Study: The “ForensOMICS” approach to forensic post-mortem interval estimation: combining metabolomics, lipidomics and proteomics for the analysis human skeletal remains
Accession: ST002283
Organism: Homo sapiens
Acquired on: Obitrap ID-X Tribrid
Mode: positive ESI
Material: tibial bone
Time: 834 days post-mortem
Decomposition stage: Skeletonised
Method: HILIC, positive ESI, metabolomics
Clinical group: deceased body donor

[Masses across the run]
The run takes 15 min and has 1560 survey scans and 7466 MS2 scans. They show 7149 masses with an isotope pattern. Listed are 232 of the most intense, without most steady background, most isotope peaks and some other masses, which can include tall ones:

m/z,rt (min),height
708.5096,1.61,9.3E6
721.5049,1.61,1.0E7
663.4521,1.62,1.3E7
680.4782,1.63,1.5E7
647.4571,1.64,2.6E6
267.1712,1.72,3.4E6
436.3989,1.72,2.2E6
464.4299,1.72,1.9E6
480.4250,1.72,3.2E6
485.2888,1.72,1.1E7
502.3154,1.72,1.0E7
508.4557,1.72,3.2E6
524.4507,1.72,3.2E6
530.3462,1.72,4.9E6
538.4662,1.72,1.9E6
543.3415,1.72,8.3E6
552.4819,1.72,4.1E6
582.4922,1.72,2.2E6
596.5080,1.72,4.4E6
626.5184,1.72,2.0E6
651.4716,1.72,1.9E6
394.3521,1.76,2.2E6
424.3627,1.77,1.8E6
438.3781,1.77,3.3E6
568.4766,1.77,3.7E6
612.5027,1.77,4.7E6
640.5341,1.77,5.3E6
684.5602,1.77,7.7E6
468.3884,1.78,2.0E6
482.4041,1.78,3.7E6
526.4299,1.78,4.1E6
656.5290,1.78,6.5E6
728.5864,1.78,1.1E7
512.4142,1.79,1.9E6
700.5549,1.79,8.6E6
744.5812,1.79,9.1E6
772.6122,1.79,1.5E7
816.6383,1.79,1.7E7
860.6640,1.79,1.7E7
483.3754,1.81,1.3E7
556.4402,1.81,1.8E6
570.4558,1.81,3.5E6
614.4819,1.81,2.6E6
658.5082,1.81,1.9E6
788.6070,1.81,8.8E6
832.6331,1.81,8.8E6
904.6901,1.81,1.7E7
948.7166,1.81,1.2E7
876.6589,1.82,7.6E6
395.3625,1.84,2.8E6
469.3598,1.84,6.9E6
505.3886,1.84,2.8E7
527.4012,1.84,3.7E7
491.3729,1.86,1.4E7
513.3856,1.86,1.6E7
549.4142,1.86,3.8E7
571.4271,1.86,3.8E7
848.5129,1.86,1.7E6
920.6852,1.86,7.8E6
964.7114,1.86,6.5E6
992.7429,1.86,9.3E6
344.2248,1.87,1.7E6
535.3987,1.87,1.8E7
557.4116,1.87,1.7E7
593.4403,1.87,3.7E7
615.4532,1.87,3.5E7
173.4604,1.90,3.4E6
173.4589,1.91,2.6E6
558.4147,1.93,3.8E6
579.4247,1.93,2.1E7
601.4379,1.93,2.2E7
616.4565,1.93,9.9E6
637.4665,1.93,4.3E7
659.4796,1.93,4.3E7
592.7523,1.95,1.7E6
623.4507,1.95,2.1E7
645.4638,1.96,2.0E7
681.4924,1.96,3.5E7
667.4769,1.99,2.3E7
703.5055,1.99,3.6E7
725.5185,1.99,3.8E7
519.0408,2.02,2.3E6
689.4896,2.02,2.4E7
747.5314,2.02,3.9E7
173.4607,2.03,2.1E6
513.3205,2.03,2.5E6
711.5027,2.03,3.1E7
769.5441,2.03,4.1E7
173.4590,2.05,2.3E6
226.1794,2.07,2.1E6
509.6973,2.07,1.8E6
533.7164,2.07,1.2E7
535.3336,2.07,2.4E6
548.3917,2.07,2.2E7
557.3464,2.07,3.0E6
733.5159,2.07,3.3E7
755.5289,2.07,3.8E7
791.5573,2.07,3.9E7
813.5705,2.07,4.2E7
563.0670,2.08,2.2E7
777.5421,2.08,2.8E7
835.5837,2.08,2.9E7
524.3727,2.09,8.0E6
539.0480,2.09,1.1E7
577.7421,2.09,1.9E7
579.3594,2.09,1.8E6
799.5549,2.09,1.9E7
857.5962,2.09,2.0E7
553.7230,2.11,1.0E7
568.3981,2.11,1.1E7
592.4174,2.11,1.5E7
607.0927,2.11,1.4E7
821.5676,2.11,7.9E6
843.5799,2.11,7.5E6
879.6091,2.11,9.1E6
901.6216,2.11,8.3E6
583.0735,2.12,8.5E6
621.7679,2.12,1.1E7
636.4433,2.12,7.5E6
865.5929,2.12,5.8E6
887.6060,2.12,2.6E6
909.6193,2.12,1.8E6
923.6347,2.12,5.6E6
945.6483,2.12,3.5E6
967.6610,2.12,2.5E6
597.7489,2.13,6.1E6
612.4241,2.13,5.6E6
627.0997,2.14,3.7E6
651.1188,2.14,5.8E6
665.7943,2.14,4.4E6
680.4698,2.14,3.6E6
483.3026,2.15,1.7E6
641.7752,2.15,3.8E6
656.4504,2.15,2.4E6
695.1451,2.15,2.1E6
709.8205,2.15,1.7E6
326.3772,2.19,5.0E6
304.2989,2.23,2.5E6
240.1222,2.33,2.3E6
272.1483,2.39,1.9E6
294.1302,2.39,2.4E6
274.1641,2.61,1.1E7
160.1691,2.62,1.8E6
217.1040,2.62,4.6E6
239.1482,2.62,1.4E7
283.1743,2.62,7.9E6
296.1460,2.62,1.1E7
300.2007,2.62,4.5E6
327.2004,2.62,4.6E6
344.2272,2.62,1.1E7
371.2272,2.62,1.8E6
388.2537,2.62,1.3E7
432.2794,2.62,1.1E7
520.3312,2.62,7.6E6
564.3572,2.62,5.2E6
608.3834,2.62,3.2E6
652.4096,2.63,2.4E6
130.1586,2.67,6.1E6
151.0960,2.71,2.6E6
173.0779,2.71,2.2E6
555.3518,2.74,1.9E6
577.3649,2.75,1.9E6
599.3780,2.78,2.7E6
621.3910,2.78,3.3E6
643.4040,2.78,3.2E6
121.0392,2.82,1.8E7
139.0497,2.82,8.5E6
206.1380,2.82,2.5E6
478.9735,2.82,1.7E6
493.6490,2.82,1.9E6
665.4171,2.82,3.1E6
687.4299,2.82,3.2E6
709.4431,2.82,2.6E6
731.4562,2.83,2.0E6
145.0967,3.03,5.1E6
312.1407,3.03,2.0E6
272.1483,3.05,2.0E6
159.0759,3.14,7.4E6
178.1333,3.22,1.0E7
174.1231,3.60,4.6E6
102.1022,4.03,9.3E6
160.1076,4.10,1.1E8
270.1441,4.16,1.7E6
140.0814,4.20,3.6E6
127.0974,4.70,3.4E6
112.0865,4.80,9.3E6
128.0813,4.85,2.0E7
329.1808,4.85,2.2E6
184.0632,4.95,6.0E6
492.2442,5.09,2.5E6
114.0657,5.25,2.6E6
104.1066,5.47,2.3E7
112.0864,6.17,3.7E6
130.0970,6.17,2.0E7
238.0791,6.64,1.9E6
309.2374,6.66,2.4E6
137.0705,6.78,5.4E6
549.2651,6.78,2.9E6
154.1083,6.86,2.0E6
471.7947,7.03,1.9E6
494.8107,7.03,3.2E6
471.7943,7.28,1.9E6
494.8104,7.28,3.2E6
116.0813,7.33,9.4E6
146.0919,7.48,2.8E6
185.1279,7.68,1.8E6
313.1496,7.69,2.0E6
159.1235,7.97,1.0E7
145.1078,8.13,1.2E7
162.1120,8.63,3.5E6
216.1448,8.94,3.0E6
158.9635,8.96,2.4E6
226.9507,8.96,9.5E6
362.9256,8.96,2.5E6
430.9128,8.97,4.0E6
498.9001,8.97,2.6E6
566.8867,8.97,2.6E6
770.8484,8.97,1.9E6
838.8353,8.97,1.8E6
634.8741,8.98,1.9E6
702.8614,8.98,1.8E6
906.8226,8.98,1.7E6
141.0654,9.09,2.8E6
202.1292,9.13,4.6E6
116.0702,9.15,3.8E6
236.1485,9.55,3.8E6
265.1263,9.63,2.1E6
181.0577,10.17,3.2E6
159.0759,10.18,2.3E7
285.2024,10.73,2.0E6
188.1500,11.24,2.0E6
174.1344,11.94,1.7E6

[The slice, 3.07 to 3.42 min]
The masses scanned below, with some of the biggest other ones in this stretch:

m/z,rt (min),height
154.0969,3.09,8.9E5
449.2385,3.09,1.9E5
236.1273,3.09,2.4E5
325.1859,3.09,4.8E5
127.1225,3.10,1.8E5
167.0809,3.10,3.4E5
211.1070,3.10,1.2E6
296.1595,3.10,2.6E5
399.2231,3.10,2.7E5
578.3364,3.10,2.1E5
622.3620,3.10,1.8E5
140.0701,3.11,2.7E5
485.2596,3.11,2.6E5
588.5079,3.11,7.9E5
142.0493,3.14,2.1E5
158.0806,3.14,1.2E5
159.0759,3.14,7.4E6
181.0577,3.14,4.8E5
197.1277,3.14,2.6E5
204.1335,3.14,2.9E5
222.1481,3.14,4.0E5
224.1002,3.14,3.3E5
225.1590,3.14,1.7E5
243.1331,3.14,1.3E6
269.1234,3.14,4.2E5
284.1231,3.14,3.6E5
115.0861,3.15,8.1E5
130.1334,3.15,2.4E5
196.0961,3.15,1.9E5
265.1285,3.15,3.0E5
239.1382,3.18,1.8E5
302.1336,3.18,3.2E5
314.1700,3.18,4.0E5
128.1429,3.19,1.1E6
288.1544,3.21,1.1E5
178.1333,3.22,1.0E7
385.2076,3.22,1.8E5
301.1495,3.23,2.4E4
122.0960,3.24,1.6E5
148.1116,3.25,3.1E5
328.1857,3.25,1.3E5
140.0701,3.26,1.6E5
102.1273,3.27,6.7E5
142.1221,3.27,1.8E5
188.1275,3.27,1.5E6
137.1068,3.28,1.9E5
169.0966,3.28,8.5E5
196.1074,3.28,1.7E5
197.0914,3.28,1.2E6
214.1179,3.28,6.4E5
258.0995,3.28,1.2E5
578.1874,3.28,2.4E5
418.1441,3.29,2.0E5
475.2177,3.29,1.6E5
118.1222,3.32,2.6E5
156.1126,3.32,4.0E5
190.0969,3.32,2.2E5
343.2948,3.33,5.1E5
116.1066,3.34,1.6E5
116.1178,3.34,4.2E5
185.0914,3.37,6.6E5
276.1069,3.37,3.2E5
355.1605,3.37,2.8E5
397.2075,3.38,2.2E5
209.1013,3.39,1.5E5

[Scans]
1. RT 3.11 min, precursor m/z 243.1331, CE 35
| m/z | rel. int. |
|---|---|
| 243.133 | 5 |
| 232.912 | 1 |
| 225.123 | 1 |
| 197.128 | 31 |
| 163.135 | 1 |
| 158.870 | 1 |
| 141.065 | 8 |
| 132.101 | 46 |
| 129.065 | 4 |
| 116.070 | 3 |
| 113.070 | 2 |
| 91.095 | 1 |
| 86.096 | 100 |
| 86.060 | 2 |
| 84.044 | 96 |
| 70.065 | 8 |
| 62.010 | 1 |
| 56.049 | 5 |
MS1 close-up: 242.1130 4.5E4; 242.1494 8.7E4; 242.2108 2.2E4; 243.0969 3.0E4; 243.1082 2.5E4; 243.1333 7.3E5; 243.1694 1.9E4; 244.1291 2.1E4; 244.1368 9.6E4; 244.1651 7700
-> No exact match. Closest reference: Pyroglutamylvaline, CC(C)C(NC(=O)C1CCC(=O)N1)C(=O)O ([M+H]+ 229.1183), shifted by +14.0157 (+CH2). That gives C11H18N2O4 ([M+H]+). Reads as one more CH2 (methylated form or homolog). The formula is firmer than the structure.

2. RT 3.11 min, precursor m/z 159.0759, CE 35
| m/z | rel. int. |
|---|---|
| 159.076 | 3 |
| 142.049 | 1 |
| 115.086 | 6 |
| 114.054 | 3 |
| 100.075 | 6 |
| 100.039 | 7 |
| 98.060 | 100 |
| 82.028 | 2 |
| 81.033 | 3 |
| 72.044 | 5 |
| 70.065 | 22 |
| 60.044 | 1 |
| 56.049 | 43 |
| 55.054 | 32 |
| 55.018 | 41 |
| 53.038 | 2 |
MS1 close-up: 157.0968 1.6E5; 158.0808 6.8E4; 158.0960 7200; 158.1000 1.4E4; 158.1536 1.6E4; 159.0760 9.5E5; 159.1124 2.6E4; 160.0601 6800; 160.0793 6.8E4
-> Composition C6H11N2O3+; not identified further.
Candidates for C6H10N2O3 [M+H]+, with the chance of each:
- (5-oxopyrrolidin-2-yl)methylcarbamic acid, O=C(O)NCC1CCC(=O)N1 8%
- 3-(2-oxo-1,3-oxazolidin-5-yl)propanamide, NC(=O)CCC1CNC(=O)O1 5%
- (6-oxopiperidin-3-yl)carbamic acid, O=C(O)NC1CCC(=O)NC1 3%
- none of these 84%

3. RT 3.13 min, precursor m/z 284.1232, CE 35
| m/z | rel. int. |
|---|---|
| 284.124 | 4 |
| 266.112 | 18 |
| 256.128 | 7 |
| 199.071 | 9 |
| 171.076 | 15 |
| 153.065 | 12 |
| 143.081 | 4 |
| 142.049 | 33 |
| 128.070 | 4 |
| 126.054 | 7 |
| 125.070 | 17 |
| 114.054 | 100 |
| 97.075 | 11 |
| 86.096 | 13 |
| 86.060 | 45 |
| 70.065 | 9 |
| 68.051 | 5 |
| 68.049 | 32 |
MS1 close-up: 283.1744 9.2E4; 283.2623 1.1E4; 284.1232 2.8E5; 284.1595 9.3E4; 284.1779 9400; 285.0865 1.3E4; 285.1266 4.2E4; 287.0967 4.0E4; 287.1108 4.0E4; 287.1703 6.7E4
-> Composition C12H18N3O5+; not identified further. Class: Carboxylic acids and derivatives.

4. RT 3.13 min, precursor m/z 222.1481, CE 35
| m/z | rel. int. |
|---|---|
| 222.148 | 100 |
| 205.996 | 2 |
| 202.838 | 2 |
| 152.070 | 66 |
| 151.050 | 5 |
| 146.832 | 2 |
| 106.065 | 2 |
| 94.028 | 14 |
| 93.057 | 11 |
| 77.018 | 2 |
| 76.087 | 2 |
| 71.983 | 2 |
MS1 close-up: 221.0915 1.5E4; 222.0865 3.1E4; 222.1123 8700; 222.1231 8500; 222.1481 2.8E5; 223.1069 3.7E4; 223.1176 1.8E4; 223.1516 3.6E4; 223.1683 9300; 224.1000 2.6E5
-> Composition C13H20NO2+; not identified further.

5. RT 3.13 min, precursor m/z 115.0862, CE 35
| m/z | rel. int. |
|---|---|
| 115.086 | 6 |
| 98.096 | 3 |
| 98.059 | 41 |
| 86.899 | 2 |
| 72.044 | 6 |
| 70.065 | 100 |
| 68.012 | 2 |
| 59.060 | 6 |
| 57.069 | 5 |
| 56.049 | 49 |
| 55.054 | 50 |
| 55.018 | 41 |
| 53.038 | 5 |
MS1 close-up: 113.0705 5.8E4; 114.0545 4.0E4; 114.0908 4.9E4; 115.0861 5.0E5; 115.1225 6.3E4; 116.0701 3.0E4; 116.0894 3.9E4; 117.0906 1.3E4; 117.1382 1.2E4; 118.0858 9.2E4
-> Composition C5H11N2O+; not identified further.

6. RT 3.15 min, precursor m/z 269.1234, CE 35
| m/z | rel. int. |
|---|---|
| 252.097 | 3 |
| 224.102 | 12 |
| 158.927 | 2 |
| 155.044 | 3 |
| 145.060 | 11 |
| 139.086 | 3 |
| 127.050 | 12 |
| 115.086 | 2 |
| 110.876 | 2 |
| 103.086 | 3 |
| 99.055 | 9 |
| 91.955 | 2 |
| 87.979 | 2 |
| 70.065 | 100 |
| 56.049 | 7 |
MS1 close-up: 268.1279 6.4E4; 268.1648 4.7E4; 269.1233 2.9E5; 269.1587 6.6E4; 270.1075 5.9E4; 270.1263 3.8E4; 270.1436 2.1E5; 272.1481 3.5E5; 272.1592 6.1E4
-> Likely formula C11H16N4O4 ([M+H]+, ion C11H17N4O4+). Class: Carboxylic acids and derivatives.
Candidates for C11H16N4O4 [M+H]+, with the chance of each:
- CN1CC(=O)N(CC(=O)N2CCCC2C(N)=O)C1=O (in silico) 16%
- none of these 84%

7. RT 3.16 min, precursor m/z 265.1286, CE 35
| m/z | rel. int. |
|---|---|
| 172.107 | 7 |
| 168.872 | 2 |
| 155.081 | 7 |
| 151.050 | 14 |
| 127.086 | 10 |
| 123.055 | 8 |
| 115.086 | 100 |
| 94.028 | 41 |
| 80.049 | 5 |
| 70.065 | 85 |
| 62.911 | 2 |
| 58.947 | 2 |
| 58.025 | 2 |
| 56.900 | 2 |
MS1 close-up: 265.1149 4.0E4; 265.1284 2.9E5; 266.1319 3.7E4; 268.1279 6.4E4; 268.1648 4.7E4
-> Likely formula C12H16N4O3 ([M+H]+, ion C12H17N4O3+). Class: Carboxylic acids and derivatives.

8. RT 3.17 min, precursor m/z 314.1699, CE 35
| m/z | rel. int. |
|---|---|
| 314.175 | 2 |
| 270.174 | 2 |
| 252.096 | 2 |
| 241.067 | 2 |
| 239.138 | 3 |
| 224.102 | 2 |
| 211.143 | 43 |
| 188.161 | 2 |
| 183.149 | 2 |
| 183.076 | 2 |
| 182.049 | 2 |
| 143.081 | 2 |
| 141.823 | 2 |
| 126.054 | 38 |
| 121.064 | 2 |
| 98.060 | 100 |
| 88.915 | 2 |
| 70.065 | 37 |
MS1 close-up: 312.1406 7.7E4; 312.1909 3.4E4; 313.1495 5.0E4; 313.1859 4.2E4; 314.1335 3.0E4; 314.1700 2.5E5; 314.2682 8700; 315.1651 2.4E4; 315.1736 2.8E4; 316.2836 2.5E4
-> Likely formula C14H23N3O5 ([M+H]+, ion C14H24N3O5+).
Candidates for C14H23N3O5 [M+H]+, with the chance of each:
- CC(C)CC(NC(=O)C1CCCN1C=O)C(=O)NCC(=O)O (in silico) 8%
- CCC(C)C(NC(=O)C1CCCN1C=O)C(=O)NCC(=O)O (in silico) 8%
- none of these 84%

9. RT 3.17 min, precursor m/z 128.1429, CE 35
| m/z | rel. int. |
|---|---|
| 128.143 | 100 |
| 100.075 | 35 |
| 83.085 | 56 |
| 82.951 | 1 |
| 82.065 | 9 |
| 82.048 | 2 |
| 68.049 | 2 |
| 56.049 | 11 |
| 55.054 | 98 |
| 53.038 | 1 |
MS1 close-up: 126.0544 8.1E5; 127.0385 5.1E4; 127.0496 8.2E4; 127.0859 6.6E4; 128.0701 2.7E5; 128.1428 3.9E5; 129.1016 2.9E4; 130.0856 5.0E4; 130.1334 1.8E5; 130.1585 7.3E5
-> Mass differences fit C2H7N to 83.085. [M+H]+ of C8H17N; best candidate, uncertain: N,N-Dimethylcyclohexanamine, CN(C)C1CCCCC1.
Candidates for C8H17N [M+H]+, with the chance of each:
- N,N-Dimethylcyclohexanamine, CN(C)C1CCCCC1 65%
- none of these 35%

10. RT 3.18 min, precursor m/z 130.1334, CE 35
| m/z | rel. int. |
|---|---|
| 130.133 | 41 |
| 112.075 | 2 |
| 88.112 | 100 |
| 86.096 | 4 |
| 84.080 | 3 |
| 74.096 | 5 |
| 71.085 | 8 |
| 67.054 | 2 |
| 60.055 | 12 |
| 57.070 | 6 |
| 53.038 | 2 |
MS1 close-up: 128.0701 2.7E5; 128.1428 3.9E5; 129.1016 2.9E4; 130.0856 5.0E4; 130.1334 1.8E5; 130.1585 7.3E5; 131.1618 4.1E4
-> Likely formula C6H15N3 ([M+H]+, ion C6H16N3+). Class: Organonitrogen compounds.
Candidates for C6H15N3 [M+H]+, with the chance of each:
- 2-pentylguanidine, CCCCCN=C(N)N 6%
- 2-(3-methylbutyl)guanidine, CC(C)CCN=C(N)N 5%
- none of these 89%

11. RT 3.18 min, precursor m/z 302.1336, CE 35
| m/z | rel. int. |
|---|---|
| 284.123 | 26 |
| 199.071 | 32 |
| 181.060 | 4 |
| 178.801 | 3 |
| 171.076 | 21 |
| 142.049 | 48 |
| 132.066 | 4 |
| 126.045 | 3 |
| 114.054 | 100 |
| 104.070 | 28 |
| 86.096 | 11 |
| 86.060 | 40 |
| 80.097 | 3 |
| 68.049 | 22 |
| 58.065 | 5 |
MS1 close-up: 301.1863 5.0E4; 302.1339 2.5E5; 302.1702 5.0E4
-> Likely formula C12H19N3O6 ([M+H]+, ion C12H20N3O6+). Class: Carboxylic acids and derivatives.

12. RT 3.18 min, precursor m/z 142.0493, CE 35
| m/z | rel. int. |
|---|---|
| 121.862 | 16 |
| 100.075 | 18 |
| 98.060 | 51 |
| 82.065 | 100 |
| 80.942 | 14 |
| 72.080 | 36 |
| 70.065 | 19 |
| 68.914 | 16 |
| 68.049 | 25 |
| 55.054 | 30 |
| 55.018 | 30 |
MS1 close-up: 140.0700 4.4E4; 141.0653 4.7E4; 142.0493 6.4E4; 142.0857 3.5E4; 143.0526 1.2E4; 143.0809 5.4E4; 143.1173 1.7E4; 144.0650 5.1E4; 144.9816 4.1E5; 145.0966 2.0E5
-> Appears at about the same time as scan 3, which has this ion among its fragments, so it may be a piece formed before the scan. Going by this scan only: Composition C6H8NO3+; not identified further. May be an in-source fragment.

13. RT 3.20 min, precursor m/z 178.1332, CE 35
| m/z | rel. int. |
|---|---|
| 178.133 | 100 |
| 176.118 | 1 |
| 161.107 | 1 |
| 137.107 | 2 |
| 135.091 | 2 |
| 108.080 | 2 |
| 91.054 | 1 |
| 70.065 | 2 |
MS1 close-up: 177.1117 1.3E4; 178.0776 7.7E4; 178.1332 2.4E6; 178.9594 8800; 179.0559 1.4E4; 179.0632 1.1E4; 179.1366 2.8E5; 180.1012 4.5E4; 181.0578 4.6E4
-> Composition C10H16N3+; not identified further.

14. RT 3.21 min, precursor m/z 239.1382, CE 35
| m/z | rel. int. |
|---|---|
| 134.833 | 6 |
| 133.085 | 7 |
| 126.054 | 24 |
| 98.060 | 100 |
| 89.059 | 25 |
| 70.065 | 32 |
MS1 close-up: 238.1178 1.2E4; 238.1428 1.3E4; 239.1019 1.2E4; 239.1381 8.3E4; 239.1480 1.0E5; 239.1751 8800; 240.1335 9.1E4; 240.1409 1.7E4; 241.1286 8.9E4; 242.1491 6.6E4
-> Composition C12H19N2O3+; not identified further.
Candidates for C12H18N2O3 [M+H]+, with the chance of each:
- O=C1CCCN1CC(=O)N1CC(O)(C2CC2)C1 20%
- none of these 80%

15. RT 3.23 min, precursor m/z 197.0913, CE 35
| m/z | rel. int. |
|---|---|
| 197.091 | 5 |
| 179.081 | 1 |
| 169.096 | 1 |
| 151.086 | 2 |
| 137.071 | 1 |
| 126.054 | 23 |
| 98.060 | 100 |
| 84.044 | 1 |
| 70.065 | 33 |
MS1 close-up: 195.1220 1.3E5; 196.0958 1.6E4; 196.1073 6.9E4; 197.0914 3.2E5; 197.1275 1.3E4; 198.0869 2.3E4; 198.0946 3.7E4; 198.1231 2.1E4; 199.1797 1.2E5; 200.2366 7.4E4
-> Composition C9H13N2O3+; not identified further.
Candidates for C9H14N2O4 [M+H-H2O]+, with the chance of each:
- 2-[[2-(2-oxopyrrolidin-1-yl)acetyl]amino]propanoic acid, CC(NC(=O)CN1CCCC1=O)C(=O)O 23%
- none of these 77%

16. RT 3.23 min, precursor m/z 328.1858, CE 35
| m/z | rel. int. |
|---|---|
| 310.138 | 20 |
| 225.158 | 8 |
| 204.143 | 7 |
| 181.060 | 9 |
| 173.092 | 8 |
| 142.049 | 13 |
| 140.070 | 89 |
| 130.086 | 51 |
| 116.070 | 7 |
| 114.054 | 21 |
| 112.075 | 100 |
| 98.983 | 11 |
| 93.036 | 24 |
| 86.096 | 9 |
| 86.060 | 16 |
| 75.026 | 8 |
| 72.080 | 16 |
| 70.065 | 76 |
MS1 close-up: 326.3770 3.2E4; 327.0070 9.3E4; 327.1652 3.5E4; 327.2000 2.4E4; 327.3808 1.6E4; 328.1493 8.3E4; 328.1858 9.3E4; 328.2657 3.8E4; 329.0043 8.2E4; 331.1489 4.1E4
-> Likely formula C15H25N3O5 ([M+H]+, ion C15H26N3O5+). The spectrum may be mixed.

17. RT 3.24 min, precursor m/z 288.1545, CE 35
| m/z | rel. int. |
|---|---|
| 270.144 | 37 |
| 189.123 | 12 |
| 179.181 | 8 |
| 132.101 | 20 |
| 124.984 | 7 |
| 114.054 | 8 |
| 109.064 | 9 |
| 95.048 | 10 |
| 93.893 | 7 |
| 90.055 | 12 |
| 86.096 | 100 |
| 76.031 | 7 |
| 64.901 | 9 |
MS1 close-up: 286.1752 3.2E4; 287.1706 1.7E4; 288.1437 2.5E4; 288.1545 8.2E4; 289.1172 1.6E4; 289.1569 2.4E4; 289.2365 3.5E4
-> Likely formula C12H21N3O5 ([M+H]+, ion C12H22N3O5+).

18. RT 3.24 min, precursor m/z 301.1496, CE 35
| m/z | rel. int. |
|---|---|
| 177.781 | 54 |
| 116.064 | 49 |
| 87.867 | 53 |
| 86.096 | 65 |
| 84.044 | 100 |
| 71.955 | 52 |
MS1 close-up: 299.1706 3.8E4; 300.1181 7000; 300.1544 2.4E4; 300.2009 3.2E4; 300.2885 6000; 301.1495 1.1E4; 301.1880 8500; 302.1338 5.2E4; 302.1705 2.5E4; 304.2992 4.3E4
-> Composition C12H21N4O5+; not identified further. This ion alone may not settle the call. Much of the strong signal is not assigned to this ion.

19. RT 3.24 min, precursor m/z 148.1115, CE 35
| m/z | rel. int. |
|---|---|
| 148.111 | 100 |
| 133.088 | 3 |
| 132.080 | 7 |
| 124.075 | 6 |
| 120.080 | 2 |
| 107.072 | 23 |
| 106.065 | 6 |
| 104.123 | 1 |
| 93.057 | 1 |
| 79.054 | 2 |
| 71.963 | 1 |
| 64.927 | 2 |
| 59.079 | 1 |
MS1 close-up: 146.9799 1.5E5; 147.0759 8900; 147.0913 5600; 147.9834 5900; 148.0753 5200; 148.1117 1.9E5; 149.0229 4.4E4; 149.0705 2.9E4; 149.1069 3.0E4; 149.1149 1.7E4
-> Composition C10H14N+; not identified further.

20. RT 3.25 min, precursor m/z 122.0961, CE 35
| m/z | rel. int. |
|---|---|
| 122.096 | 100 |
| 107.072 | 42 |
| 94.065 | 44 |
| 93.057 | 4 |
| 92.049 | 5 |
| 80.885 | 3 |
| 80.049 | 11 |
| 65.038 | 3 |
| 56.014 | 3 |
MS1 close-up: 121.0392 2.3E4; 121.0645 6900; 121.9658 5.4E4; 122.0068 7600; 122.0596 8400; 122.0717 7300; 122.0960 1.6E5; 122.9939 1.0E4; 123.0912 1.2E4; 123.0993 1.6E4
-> Composition C8H12N+; not identified further.

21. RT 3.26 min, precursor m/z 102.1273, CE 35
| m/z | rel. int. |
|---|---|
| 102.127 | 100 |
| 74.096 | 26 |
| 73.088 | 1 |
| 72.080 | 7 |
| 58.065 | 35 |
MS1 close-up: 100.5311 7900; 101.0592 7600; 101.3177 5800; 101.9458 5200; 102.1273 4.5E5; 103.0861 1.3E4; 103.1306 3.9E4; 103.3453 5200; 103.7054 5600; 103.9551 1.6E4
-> Mass differences fit C2H4 to 74.096. [M+H]+ of C6H15N, probably Triethylamine, CCN(CC)CC.
Candidates for C6H15N [M+H]+, with the chance of each:
- Triethylamine, CCN(CC)CC 77%
- none of these 23%

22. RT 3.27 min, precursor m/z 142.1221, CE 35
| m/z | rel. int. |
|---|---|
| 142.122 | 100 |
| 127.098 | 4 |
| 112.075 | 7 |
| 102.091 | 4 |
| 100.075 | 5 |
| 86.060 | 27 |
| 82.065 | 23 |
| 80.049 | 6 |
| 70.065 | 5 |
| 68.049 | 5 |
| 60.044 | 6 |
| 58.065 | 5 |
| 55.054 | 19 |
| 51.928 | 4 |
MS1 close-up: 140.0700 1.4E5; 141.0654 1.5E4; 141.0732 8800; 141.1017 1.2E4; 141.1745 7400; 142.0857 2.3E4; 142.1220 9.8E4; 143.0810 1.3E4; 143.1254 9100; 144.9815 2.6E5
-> Composition C8H16NO+; not identified further. May be an in-source fragment.

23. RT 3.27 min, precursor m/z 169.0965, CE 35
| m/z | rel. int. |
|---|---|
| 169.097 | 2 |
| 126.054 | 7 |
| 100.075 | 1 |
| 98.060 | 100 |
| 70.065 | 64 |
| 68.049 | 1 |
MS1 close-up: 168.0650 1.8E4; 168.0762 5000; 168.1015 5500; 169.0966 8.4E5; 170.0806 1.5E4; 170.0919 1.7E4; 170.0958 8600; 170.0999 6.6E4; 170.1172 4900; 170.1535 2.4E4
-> Composition C8H13N2O2+; not identified further.

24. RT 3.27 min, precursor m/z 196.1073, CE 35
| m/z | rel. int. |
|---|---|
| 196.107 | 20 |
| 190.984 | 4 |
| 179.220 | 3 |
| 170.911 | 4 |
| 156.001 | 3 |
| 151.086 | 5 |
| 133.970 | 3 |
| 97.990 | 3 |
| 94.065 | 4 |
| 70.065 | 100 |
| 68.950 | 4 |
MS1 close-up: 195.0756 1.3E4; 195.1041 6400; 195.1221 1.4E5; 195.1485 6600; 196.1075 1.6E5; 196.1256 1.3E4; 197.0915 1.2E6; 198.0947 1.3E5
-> Ion formula probably C9H14N3O2+.

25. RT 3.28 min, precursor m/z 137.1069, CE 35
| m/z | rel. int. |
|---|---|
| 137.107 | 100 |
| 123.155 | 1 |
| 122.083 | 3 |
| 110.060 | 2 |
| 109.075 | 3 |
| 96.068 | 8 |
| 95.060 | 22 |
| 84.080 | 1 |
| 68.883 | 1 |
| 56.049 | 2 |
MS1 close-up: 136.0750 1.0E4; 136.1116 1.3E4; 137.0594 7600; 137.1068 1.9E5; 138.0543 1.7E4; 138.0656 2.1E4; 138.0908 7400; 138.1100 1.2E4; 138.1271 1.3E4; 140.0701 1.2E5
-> Composition C8H13N2+; not identified further.

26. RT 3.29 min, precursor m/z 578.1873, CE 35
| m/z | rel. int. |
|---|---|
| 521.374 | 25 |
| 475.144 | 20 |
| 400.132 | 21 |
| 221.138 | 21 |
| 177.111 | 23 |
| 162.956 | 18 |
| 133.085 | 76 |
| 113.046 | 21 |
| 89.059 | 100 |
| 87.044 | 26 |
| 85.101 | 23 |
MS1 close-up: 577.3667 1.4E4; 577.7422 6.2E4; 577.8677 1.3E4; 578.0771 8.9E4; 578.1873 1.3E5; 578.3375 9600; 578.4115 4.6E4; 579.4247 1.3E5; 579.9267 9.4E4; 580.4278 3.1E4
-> Formula candidates: C31H29N3NaO7+ 0.21. The spectrum may be mixed.

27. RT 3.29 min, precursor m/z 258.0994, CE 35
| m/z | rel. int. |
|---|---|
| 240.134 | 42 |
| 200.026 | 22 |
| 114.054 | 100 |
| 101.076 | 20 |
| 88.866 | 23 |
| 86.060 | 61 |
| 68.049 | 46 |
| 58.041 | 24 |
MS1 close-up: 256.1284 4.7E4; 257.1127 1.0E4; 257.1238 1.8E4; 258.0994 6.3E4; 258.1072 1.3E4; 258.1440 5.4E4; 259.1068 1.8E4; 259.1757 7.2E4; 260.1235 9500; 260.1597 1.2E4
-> Formula candidates: C11H17ClN3O2+ 0.41; C8H20NO6S+ 0.15; C10H17N3O3P+ 0.09. The spectrum may be mixed.

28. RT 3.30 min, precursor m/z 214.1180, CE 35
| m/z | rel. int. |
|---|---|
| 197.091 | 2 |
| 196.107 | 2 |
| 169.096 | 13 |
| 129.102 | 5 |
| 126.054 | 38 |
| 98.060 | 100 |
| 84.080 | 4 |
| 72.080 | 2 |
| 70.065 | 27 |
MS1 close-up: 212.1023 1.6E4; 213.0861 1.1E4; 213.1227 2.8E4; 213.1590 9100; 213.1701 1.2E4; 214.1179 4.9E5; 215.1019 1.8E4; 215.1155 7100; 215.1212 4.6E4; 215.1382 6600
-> Likely formula C9H15N3O3 ([M+H]+, ion C9H16N3O3+). Class: Carboxylic acids and derivatives.
Candidates for C9H15N3O3 [M+H]+, with the chance of each:
- CC(NC(=O)C1CCCN1C=O)C(N)=O (in silico) 13%
- 2-[[2-(2-oxopyrrolidin-1-yl)acetyl]amino]propanamide, CC(NC(=O)CN1CCCC1=O)C(N)=O 8%
- none of these 79%

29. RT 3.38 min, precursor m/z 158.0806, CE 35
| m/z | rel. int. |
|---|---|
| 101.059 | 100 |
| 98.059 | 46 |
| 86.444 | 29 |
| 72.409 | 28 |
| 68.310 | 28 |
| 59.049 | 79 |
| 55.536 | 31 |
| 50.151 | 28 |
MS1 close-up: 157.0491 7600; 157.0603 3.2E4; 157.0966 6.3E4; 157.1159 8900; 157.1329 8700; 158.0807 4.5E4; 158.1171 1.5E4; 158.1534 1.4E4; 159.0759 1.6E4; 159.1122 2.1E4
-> Mass differences fit C2H4O2 to 98.059. Likely formula C7H11NO3 ([M+H]+, ion C7H12NO3+).
Candidates for C7H11NO3 [M+H]+, with the chance of each:
- methyl 2-methyl-4-(methylideneamino)-4-oxobutanoate, C=NC(=O)CC(C)C(=O)OC 10%
- none of these 90%

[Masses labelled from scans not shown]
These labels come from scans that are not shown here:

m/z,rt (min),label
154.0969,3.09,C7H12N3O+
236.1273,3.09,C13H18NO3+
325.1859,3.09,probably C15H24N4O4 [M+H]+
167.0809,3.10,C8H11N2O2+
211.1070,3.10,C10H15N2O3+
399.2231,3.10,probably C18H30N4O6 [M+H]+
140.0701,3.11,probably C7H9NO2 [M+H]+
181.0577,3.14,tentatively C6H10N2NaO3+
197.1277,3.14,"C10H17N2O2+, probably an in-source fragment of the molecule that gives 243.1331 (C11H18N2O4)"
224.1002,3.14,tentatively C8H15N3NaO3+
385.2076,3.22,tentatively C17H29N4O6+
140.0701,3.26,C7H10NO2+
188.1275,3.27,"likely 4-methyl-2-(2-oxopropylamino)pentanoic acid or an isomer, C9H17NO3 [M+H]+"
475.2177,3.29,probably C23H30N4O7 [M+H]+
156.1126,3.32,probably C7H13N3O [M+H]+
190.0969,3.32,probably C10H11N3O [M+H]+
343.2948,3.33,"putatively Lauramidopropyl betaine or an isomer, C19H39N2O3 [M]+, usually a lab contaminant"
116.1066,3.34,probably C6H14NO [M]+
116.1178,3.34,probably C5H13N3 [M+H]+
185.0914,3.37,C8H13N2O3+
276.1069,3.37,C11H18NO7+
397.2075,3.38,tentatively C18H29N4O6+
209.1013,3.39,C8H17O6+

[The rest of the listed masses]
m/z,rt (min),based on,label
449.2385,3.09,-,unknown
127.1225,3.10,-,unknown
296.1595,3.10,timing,probably [2M+NH4]+ of the molecule that gives 140.0701 (C7H9NO2)
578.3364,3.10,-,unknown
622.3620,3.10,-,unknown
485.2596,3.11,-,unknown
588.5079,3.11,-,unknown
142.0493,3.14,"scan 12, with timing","C6H8NO3+, probably an in-source fragment of the molecule that gives 284.1231 (C12H18N3O5+)"
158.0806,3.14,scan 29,probably C7H11NO3 [M+H]+
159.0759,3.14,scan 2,C6H11N2O3+
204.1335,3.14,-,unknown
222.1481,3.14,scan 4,C13H20NO2+
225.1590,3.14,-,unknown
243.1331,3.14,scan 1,probably C11H18N2O4 [M+H]+
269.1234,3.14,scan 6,probably C11H16N4O4 [M+H]+
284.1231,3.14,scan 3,C12H18N3O5+
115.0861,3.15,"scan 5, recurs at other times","C5H11N2O+ (perhaps background, or a peak's tail)"
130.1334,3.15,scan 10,probably C6H15N3 [M+H]+
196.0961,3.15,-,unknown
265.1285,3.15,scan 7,probably C12H16N4O3 [M+H]+
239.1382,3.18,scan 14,C12H19N2O3+
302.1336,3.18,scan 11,probably C12H19N3O6 [M+H]+
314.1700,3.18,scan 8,probably C14H23N3O5 [M+H]+
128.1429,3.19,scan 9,"tentatively N,N-Dimethylcyclohexanamine, C8H17N [M+H]+, usually a lab contaminant"
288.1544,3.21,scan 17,probably C12H21N3O5 [M+H]+
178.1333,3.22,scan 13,C10H16N3+
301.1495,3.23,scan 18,probably C12H21N4O5+ (the spectrum may be mixed)
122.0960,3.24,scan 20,C8H12N+
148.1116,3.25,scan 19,C10H14N+
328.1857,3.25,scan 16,probably C15H25N3O5 [M+H]+ (the spectrum may be mixed)
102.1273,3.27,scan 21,"likely Triethylamine, C6H15N [M+H]+, usually a lab contaminant"
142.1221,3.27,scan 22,C8H16NO+
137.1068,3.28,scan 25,C8H13N2+
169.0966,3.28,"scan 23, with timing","C8H13N2O2+, probably an in-source fragment of the molecule that gives 214.1179 (C9H15N3O3)"
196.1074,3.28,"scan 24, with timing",probably [M+H-H2O]+ of the molecule that gives 214.1179 (C9H15N3O3)
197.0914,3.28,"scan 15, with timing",probably [M+H-NH3]+ of the molecule that gives 214.1179 (C9H15N3O3)
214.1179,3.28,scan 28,probably C9H15N3O3 [M+H]+
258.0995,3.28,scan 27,unknown
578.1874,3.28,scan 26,unknown
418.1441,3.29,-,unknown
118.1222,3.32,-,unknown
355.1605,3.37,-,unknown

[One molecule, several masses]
- At 3.11 min, 2 masses probably come from one molecule, C7H9NO2: 140.0701 [M+H]+ and 296.1595 [2M+NH4]+.
- At 3.14 min, 2 masses probably come from one molecule, C11H18N2O4: 243.1331 [M+H]+ and 197.1277 fragment.
- At 3.28 min, 4 masses probably come from one molecule, C9H15N3O3: 214.1179 [M+H]+, 196.1074 [M+H-H2O]+, 197.0914 [M+H-NH3]+ and 169.0966 fragment.